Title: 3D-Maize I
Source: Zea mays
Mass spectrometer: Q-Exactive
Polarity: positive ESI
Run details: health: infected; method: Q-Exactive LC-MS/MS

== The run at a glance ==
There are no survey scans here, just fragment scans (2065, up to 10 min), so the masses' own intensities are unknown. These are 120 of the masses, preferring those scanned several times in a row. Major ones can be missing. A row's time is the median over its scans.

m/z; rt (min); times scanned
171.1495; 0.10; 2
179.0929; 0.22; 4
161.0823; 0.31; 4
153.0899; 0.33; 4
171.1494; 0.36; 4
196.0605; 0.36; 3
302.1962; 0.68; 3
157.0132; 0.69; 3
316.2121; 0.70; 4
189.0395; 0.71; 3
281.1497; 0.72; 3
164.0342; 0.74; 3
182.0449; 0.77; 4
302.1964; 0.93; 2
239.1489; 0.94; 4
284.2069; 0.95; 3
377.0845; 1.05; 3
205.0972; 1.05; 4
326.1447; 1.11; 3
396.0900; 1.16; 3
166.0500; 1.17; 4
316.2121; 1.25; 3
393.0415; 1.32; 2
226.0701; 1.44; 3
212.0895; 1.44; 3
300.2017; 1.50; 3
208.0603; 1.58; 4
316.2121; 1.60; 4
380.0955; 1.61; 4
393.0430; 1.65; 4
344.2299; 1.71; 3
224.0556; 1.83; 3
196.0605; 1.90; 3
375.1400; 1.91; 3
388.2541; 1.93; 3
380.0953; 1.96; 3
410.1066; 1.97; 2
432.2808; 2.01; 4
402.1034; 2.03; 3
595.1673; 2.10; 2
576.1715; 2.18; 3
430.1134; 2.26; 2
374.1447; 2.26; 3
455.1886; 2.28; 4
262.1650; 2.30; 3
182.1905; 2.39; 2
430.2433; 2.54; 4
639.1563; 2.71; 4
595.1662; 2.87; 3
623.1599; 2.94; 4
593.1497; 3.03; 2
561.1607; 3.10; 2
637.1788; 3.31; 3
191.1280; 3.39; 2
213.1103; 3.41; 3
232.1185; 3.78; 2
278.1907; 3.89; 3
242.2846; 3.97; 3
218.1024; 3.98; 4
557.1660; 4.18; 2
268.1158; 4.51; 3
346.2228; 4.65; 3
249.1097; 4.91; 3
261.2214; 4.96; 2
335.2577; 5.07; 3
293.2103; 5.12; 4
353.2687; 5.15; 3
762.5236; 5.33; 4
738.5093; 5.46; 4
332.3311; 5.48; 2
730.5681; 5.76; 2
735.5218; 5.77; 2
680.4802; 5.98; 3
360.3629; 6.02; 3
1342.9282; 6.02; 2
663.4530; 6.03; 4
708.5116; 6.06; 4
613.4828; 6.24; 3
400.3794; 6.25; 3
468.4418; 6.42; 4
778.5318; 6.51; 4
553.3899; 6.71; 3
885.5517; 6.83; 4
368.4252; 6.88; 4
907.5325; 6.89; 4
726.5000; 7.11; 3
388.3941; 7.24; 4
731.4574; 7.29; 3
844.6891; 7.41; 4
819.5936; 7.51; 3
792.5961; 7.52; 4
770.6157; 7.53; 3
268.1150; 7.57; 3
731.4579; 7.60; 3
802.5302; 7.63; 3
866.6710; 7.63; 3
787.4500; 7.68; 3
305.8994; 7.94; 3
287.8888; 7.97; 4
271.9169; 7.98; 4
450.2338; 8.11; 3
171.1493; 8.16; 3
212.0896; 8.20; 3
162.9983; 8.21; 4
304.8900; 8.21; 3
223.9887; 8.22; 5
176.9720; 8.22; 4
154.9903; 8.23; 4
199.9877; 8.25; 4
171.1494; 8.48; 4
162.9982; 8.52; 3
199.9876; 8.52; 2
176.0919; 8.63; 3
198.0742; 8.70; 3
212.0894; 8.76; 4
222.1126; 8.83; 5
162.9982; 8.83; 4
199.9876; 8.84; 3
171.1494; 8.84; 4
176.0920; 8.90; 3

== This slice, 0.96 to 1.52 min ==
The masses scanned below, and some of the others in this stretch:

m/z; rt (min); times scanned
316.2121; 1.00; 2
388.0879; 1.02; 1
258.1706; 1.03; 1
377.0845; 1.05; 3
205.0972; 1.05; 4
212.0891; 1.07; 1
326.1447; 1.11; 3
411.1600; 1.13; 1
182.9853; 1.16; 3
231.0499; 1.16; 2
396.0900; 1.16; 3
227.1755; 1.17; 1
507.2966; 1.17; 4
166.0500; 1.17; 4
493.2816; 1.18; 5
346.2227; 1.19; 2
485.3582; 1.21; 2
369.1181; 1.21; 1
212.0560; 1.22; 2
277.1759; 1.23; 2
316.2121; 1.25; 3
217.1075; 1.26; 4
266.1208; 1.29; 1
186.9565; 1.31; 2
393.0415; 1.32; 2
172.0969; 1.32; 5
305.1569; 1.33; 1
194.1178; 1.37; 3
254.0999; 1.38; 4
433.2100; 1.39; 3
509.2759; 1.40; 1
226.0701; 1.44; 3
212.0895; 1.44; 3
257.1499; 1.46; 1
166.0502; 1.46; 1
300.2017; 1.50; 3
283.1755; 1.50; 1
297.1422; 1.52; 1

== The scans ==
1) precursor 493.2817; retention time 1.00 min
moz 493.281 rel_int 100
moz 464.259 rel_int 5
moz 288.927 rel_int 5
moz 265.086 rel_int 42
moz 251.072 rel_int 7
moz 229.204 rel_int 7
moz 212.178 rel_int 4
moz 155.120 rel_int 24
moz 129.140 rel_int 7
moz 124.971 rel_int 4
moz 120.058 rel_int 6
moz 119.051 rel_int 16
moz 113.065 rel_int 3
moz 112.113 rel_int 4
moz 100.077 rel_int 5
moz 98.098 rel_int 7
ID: [M+H]+ of C28H36N4O4; a weak lead is O=C1C2c3cc(ccc3OC2c2ccc(O)cc2)C2CC(O)=NCCCN1CCCCNCCCN2 or something close to it. (p = 0.51). Likely class: 2-arylbenzofuran flavonoids. This scan alone may not settle the call.
Possible structures for C28H36N4O4 [M+H]+ (probability):
30% O=C1C2c3cc(ccc3OC2c2ccc(O)cc2)C2CC(O)=NCCCN1CCCCNCCCN2
7% O=C1CC2NCCCCNCCCN(CCCN1)C(=O)C1c3cc2ccc3OC1c1ccc(O)cc1
6% O=C1CC2NCCCNCCCCN(CCCN1)C(=O)C=Cc1ccc(O)c(c1)Oc1ccc2cc1
5% O=C1CC2NCCCNCCCCN(CCCN1)C(=O)C1c3c(cccc32)OC1c1ccc(O)cc1
52% something else

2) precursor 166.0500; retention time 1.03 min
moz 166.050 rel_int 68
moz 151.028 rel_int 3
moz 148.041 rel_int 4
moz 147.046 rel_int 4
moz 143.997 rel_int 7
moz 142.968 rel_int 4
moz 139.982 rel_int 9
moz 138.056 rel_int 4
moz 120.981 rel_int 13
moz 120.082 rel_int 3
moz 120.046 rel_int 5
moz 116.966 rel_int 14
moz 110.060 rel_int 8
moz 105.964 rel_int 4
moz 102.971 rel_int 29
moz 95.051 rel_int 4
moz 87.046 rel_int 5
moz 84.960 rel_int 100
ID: Likely metal adduct ion. (p = 0.65)

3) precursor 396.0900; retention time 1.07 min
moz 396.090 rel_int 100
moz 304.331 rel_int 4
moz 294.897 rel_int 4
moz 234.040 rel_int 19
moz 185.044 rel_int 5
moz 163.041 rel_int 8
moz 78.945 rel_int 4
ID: [M+Na]+ of C15H19NO10; a weak lead is DIMBOA + O-Hex, COc1ccc2c(c1)OC(OC1OC(CO)C(O)C(O)C1O)C(=O)N2O or something close to it. This scan alone may not settle the call. (p = 0.63)

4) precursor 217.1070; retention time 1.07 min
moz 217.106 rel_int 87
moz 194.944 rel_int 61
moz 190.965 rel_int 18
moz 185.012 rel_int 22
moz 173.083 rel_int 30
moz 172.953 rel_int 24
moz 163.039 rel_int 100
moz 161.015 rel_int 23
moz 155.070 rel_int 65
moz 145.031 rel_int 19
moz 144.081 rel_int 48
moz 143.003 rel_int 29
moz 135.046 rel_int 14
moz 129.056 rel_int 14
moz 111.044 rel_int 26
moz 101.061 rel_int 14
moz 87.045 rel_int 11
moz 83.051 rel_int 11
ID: By mass alone: 144.081 C10H10N+, 111.044 C6H7O2+.

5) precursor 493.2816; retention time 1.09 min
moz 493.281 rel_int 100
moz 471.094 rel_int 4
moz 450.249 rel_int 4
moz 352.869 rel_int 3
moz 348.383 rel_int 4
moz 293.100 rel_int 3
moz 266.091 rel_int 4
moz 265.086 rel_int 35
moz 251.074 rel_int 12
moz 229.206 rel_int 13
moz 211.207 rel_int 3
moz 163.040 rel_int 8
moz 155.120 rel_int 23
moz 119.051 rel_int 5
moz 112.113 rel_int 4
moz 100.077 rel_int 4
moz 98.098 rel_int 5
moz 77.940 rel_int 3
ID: Ion formula probably C28H37N4O4+. This scan alone may not settle the call.

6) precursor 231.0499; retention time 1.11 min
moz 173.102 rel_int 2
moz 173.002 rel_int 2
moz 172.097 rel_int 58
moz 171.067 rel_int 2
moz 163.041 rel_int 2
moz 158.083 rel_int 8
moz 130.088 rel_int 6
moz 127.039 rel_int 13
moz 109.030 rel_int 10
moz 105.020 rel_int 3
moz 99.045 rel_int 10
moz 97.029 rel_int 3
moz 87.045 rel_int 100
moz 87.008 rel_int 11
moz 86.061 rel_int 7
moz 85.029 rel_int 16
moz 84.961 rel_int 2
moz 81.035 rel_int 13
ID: Fragments: 127.039 C6H7O3+, 87.045 C4H7O2+, 85.029 C4H5O2+. Ion formula probably C9H11O7+. (p = 0.66).
Possible structures for C9H14O9 [M+H-2H2O]+ (probability):
43% O=C(O)CC(=O)OCC1OC(O)C(O)C(O)C1O
57% something else

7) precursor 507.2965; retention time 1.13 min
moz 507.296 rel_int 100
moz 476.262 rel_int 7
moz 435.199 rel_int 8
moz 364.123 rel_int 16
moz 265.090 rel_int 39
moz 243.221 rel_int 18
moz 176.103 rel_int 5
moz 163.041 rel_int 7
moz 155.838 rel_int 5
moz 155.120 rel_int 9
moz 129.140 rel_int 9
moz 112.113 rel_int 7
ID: By mass alone: 129.140 C7H17N2+, 112.113 C7H14N+.

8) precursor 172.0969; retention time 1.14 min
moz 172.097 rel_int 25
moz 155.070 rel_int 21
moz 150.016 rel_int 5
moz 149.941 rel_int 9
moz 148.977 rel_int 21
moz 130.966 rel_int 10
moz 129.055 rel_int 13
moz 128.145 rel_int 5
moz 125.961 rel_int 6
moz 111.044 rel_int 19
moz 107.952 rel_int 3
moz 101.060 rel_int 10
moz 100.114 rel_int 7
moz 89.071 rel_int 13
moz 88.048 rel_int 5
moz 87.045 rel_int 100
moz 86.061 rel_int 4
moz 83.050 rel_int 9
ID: Ion formula probably C8H14NO3+. (p = 0.80)

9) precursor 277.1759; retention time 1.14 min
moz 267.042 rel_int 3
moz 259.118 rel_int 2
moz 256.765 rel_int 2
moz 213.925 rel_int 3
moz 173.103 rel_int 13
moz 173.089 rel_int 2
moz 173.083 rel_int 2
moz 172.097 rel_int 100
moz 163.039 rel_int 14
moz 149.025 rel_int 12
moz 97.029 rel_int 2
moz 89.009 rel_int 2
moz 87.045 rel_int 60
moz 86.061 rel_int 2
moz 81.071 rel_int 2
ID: Peaks explained: 172.097 C8H14NO3+, 87.045 C4H7O2+. Ion formula probably C12H25N2O5+. (p = 0.90)

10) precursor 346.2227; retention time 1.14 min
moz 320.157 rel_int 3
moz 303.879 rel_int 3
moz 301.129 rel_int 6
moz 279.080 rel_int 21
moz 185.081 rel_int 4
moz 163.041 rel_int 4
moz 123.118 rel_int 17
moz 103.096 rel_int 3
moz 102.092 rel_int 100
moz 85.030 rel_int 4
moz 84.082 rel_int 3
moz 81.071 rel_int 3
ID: Ion formula probably C17H32NO6+. This spectrum alone may not be enough to confirm it. (p = 0.83).
Possible structures for C17H31NO6 [M+H]+ (probability):
12% CC1(C)CC(O)CC(C)(C)N1CCOC(=O)CCC(=O)OCCO (in silico)
4% COC(=O)CC(OCCN1C(C)(C)CC(O)CC1(C)C)C(=O)OC
84% something else

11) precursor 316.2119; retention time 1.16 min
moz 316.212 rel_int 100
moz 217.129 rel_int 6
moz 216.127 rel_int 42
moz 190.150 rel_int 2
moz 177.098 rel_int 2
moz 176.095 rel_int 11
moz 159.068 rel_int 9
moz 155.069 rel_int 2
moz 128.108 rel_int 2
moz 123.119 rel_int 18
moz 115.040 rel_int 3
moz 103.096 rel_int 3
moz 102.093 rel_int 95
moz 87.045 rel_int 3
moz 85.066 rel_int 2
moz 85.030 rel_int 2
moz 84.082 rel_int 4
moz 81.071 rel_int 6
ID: Ion formula probably C16H30NO5+. This scan alone may not settle the call. Much of the strong signal is not assigned to this ion.

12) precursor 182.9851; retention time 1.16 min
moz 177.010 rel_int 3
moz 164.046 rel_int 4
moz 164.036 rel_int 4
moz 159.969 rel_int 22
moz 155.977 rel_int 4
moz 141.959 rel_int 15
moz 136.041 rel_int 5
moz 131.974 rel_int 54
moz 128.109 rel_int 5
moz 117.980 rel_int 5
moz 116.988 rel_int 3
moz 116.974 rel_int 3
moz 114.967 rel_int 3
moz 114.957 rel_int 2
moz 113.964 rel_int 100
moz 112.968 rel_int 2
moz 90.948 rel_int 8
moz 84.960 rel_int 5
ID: Likely inorganic or metal-containing ion. (p = 0.80)

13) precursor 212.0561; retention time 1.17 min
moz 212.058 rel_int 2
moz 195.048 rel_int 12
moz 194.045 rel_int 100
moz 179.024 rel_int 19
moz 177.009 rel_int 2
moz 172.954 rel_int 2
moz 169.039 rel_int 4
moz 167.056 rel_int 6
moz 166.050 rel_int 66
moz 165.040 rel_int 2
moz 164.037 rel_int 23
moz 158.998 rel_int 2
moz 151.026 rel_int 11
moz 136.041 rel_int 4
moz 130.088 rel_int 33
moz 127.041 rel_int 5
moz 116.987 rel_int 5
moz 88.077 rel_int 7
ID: Tentatively DIMBOA, COc1ccc2c(c1)OC(O)C(=O)N2O (C9H9NO5, [M+H]+). This scan alone may not settle the call. (p = 0.50).
Possible structures for C9H9NO5 [M+H]+ (probability):
50% DIMBOA, COc1ccc2c(c1)OC(O)C(=O)N2O
4% N-hydroxy-N-(2-hydroxy-4-methoxyphenyl)-2-oxoacetamide, COc1ccc(N(O)C(=O)C=O)c(O)c1
46% something else

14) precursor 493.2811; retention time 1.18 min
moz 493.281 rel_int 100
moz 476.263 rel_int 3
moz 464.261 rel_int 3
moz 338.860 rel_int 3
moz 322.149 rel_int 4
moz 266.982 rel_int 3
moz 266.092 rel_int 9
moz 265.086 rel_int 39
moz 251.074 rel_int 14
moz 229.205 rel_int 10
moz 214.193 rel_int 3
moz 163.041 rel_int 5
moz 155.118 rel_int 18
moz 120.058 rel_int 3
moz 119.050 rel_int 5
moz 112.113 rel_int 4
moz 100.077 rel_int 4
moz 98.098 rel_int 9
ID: Peaks explained: 266.092 C15H12N3O2+, 265.086 C17H13O3+, 155.118 C8H15N2O+, 119.050 C8H7O+, 112.113 C7H14N+, 100.077 C5H10NO+. [M+H]+ of C28H36N4O4; a weak lead is O=C1C2c3cc(ccc3OC2c2ccc(O)cc2)C2CC(O)=NCCCN1CCCCNCCCN2 or something close to it. (p = 0.51). Likely class: 2-arylbenzofuran flavonoids.
Possible structures for C28H36N4O4 [M+H]+ (probability):
35% O=C1C2c3cc(ccc3OC2c2ccc(O)cc2)C2CC(O)=NCCCN1CCCCNCCCN2
12% O=C1CC2NCCCNCCCCN(CCCN1)C(=O)C=Cc1ccc(O)c(c1)Oc1ccc2cc1
11% O=C1CC2NCCCNCCCCN(CCCN1)C(=O)C1c3c(cccc32)OC1c1ccc(O)cc1
6% O=C1CC2NCCCCNCCCN(CCCN1)C(=O)C1c3cc2ccc3OC1c1ccc(O)cc1
36% something else

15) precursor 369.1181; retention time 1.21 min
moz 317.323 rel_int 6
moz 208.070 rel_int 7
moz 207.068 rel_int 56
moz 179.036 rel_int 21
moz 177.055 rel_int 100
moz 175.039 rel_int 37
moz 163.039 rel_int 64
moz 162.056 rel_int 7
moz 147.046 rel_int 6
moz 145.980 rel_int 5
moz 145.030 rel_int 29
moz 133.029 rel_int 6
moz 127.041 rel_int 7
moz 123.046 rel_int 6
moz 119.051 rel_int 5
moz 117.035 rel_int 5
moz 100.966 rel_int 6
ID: The ion is C17H21O9+. This scan alone may not settle the call. (p = 0.96)

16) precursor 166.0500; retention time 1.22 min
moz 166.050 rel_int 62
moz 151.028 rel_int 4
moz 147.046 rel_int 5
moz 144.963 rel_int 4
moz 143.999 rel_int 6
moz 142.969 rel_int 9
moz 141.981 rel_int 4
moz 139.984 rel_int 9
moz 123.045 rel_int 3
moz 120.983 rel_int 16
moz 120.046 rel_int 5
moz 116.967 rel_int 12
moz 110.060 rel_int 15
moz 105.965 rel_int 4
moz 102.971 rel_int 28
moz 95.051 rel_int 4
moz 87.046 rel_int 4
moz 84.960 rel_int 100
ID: Likely calcium adduct ion: CaC2H12N3O3+. (p = 0.59)

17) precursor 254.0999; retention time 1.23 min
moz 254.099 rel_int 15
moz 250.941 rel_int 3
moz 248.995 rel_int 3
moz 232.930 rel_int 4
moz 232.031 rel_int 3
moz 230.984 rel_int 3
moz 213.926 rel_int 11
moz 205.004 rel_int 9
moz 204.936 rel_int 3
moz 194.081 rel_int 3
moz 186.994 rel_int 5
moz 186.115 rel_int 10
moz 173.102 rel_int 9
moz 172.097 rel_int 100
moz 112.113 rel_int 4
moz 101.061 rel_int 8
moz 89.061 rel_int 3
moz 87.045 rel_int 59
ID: Ion C10H17NNaO5+, likely [M+Na]+ of C10H17NO5; structure open. (p = 0.75).
Possible structures for C10H17NO5 [M+Na]+ (probability):
45% 2-[acetyl(2-acetyloxyethyl)amino]ethyl acetate, CC(=O)OCCN(CCOC(C)=O)C(C)=O
55% something else

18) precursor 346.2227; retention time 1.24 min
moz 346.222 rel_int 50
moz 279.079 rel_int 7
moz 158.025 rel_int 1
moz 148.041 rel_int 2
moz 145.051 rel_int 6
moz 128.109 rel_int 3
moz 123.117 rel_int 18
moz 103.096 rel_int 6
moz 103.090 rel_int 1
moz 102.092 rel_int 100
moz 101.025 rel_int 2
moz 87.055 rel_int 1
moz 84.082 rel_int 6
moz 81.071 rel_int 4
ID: Ion formula probably C17H32NO6+. This spectrum alone may not be enough to confirm it. (p = 0.82).
Possible structures for C17H31NO6 [M+H]+ (probability):
12% CC1(C)CC(O)CC(C)(C)N1CCOC(=O)CCC(=O)OCCO (in silico)
4% COC(=O)CC(OCCN1C(C)(C)CC(O)CC1(C)C)C(=O)OC
84% something else

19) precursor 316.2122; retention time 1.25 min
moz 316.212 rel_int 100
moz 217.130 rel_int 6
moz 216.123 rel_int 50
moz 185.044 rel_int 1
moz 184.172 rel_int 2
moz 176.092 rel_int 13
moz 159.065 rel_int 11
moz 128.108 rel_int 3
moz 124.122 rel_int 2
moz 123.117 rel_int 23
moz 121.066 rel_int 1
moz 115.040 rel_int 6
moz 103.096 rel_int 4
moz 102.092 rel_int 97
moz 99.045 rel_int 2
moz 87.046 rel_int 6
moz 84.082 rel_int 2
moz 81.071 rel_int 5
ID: Peaks explained: 216.123 C10H18NO4+, 176.092 C7H14NO4+, 159.065 C7H11O4+, 123.117 C9H15+, 102.092 C5H12NO+. Tentatively COC(=O)CCC(=O)OCCN1C(C)(C)CC(O)CC1(C)C (C16H29NO5, [M+H]+). (p = 0.62). Likely class: Fatty Acyls.
Possible structures for C16H29NO5 [M+H]+ (probability):
62% COC(=O)CCC(=O)OCCN1C(C)(C)CC(O)CC1(C)C
7% C=C(CC(=O)OC)OOCCN1C(C)(C)CC(O)CC1(C)C
5% COC(=O)CCC(=O)OCCN1C(C)(C)CCC(O)C1(C)C
26% something else

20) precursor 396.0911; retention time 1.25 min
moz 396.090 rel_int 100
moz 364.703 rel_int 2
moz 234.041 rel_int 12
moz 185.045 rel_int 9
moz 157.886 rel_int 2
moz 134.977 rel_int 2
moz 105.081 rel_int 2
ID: [M+Na]+ of C15H19NO10; a weak lead is DIMBOA + O-Hex, COc1ccc2c(c1)OC(OC1OC(CO)C(O)C(O)C1O)C(=O)N2O or something close to it. This scan alone may not settle the call. (p = 0.62)

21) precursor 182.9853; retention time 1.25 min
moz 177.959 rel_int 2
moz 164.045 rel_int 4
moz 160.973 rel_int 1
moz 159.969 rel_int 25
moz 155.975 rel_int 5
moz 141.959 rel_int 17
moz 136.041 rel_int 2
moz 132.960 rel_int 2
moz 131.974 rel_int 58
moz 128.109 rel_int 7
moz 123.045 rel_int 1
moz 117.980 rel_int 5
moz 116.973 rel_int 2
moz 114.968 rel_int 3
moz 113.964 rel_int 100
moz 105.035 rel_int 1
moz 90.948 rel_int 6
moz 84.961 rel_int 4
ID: Likely inorganic or metal-containing ion. (p = 0.80)

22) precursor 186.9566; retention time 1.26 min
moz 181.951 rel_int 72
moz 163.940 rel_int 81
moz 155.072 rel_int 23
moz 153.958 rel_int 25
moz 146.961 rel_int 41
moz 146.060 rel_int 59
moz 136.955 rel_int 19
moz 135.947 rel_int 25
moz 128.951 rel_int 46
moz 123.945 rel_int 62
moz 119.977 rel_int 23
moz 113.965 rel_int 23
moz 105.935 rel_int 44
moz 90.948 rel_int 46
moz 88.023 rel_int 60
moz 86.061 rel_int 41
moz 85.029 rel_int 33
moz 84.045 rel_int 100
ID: Likely inorganic or metal-containing ion. (p = 0.80)

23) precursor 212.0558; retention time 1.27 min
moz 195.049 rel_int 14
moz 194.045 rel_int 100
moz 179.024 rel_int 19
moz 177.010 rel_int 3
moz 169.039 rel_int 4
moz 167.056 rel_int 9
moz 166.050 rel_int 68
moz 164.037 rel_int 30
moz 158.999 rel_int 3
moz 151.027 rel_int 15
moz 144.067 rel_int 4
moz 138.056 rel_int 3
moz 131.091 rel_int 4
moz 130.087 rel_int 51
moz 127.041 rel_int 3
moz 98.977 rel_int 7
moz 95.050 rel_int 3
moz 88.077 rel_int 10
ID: Tentatively DIMBOA, COc1ccc2c(c1)OC(O)C(=O)N2O (C9H9NO5, [M+H]+). This scan alone may not settle the call. (p = 0.52).
Possible structures for C9H9NO5 [M+H]+ (probability):
52% DIMBOA, COc1ccc2c(c1)OC(O)C(=O)N2O
4% N-hydroxy-N-(2-hydroxy-4-methoxyphenyl)-2-oxoacetamide, COc1ccc(N(O)C(=O)C=O)c(O)c1
44% something else

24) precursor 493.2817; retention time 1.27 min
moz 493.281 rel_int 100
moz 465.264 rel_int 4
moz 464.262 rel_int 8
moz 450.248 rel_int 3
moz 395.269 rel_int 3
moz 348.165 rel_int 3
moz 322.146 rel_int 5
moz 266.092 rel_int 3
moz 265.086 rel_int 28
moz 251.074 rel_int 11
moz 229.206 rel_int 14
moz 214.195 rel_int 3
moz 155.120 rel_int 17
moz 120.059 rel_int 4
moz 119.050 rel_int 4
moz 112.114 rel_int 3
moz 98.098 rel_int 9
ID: The ion is C28H37N4O4+. This scan alone may not settle the call.

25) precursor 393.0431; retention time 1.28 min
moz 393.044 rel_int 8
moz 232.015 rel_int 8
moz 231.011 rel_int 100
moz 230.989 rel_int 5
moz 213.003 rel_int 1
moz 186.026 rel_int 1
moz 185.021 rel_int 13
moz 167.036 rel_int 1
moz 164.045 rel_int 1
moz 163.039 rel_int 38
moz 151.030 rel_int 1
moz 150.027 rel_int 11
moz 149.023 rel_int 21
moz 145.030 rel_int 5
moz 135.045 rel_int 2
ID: Tentatively 2-O-Caffeoylhydroxycitric acid, O=C(O)CC(O)(C(=O)O)C(OC(=O)C=Cc1ccc(O)c(O)c1)C(=O)O (C15H14O11, [M+Na]+). (p = 0.59).
Possible structures for C15H14O11 [M+Na]+ (probability):
59% 2-O-Caffeoylhydroxycitric acid, O=C(O)CC(O)(C(=O)O)C(OC(=O)C=Cc1ccc(O)c(O)c1)C(=O)O
41% something else

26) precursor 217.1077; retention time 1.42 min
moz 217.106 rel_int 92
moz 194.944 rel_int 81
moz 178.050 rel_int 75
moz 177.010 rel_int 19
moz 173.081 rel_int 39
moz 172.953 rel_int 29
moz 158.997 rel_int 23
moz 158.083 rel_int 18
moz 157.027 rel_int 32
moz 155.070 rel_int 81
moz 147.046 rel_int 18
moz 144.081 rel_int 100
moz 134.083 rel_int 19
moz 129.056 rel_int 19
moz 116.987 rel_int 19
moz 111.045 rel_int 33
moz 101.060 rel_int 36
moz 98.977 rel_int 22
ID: Fragment formulas: 173.081 C8H13O4+, 155.070 C8H11O3+, 111.045 C6H7O2+, 101.060 C5H9O2+. Ion formula probably C10H17O5+. Much of the strong signal is not assigned to this ion.

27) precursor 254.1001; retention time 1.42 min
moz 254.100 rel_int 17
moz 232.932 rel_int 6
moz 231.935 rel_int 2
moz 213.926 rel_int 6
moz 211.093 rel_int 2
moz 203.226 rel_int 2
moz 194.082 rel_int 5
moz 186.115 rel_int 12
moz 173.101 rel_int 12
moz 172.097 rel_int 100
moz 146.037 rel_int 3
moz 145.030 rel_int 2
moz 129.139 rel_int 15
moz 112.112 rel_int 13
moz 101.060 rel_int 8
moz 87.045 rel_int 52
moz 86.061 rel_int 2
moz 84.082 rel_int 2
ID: Fragment formulas: 194.082 C10H12NO3+, 172.097 C8H14NO3+, 112.112 C7H14N+, 101.060 C5H9O2+, 87.045 C4H7O2+. Tentatively 2-[acetyl(2-acetyloxyethyl)amino]ethyl acetate, CC(=O)OCCN(CCOC(C)=O)C(C)=O (C10H17NO5, [M+Na]+). (p = 0.62).
Possible structures for C10H17NO5 [M+Na]+ (probability):
62% 2-[acetyl(2-acetyloxyethyl)amino]ethyl acetate, CC(=O)OCCN(CCOC(C)=O)C(C)=O
38% something else

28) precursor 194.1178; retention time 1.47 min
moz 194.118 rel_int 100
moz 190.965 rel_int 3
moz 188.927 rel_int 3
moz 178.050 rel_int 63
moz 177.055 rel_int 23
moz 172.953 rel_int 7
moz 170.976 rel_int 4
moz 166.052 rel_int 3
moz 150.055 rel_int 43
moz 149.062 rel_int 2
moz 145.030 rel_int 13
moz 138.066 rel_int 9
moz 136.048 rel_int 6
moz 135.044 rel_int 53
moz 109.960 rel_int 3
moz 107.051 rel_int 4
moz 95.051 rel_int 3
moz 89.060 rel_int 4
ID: Fragments: 150.055 C8H8NO2+, 135.044 C8H7O2+. Ion formula probably C11H16NO2+.

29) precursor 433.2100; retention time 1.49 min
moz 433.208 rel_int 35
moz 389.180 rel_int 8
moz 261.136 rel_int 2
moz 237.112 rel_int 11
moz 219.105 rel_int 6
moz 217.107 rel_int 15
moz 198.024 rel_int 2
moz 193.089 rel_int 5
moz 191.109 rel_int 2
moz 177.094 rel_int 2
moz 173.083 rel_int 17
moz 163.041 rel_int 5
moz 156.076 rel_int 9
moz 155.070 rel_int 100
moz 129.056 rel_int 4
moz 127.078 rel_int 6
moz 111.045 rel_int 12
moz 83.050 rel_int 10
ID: Tentatively 1,4,7,14,17,20-hexaoxacyclohexacosane-8,13,21,26-tetrone, O=C1CCCCC(=O)OCCOCCOC(=O)CCCCC(=O)OCCOCCO1 (C20H32O10, [M+H]+). (p = 0.64). Likely class: Carboxylic acids and derivatives.
Possible structures for C20H32O10 [M+H]+ (probability):
64% 1,4,7,14,17,20-hexaoxacyclohexacosane-8,13,21,26-tetrone, O=C1CCCCC(=O)OCCOCCOC(=O)CCCCC(=O)OCCOCCO1
36% something else

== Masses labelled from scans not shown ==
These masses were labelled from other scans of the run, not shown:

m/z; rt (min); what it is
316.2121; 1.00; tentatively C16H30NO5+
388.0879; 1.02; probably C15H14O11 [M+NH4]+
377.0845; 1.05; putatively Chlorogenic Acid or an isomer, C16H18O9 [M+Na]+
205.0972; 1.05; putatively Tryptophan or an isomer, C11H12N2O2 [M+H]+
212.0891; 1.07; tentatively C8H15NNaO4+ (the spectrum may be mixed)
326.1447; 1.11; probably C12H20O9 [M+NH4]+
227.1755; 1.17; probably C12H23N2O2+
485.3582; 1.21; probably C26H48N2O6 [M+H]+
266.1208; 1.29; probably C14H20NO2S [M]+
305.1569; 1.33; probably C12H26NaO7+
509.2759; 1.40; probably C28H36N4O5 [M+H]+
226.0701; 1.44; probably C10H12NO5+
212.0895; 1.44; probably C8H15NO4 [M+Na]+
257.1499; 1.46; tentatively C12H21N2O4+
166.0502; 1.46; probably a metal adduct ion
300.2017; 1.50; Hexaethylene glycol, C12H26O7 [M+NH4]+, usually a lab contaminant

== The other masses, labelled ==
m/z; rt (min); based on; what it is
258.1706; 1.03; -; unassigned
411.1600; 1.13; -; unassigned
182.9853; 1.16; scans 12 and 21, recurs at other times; probably an inorganic or metal-containing ion (perhaps background, or a peak's tail)
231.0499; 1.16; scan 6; tentatively C9H11O7+
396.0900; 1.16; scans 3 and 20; tentatively DIMBOA + O-Hex or an isomer, C15H19NO10 [M+Na]+
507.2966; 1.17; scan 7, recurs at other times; unassigned (perhaps background, or a peak's tail)
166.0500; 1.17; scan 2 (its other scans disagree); probably a metal adduct ion
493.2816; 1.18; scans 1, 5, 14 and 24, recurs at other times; tentatively O=C1C2c3cc(ccc3OC2c2ccc(O)cc2)C2CC(O)=NCCCN1CCCCNCCCN2 or an isomer, C28H36N4O4 [M+H]+ (perhaps background, or a peak's tail)
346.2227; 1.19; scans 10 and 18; tentatively C17H32NO6+
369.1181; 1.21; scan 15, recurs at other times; probably C17H21O9+ (perhaps background, or a peak's tail)
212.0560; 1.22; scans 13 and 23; tentatively DIMBOA, C9H9NO5 [M+H]+
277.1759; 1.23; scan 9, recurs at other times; tentatively C12H25N2O5+ (perhaps background, or a peak's tail)
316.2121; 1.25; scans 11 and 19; tentatively COC(=O)CCC(=O)OCCN1C(C)(C)CC(O)CC1(C)C, C16H29NO5 [M+H]+, usually a lab contaminant
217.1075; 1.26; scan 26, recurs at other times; tentatively C10H17O5+ (the spectrum may be mixed) (perhaps background, or a peak's tail)
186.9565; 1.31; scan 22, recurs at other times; probably an inorganic or metal-containing ion (perhaps background, or a peak's tail)
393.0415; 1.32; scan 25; tentatively 2-O-Caffeoylhydroxycitric acid, C15H14O11 [M+Na]+
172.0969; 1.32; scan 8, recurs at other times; tentatively C8H14NO3+ (perhaps background, or a peak's tail)
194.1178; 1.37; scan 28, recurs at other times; tentatively C11H16NO2+ (perhaps background, or a peak's tail)
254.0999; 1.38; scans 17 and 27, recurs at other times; tentatively 2-[acetyl(2-acetyloxyethyl)amino]ethyl acetate, C10H17NO5 [M+Na]+, usually a lab contaminant (perhaps background, or a peak's tail)
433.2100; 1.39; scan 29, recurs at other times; tentatively 1,4,7,14,17,20-hexaoxacyclohexacosane-8,13,21,26-tetrone, C20H32O10 [M+H]+, usually a lab contaminant (perhaps background, or a peak's tail)
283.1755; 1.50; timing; probably [M+H]+ of the molecule that gives 300.2017 (Hexaethylene glycol), usually a lab contaminant
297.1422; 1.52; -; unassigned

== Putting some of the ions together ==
- At 1.50 min, 2 masses probably come from one molecule, Hexaethylene glycol (C12H26O7), usually a lab contaminant: 300.2017 [M+NH4]+ and 283.1755 [M+H]+.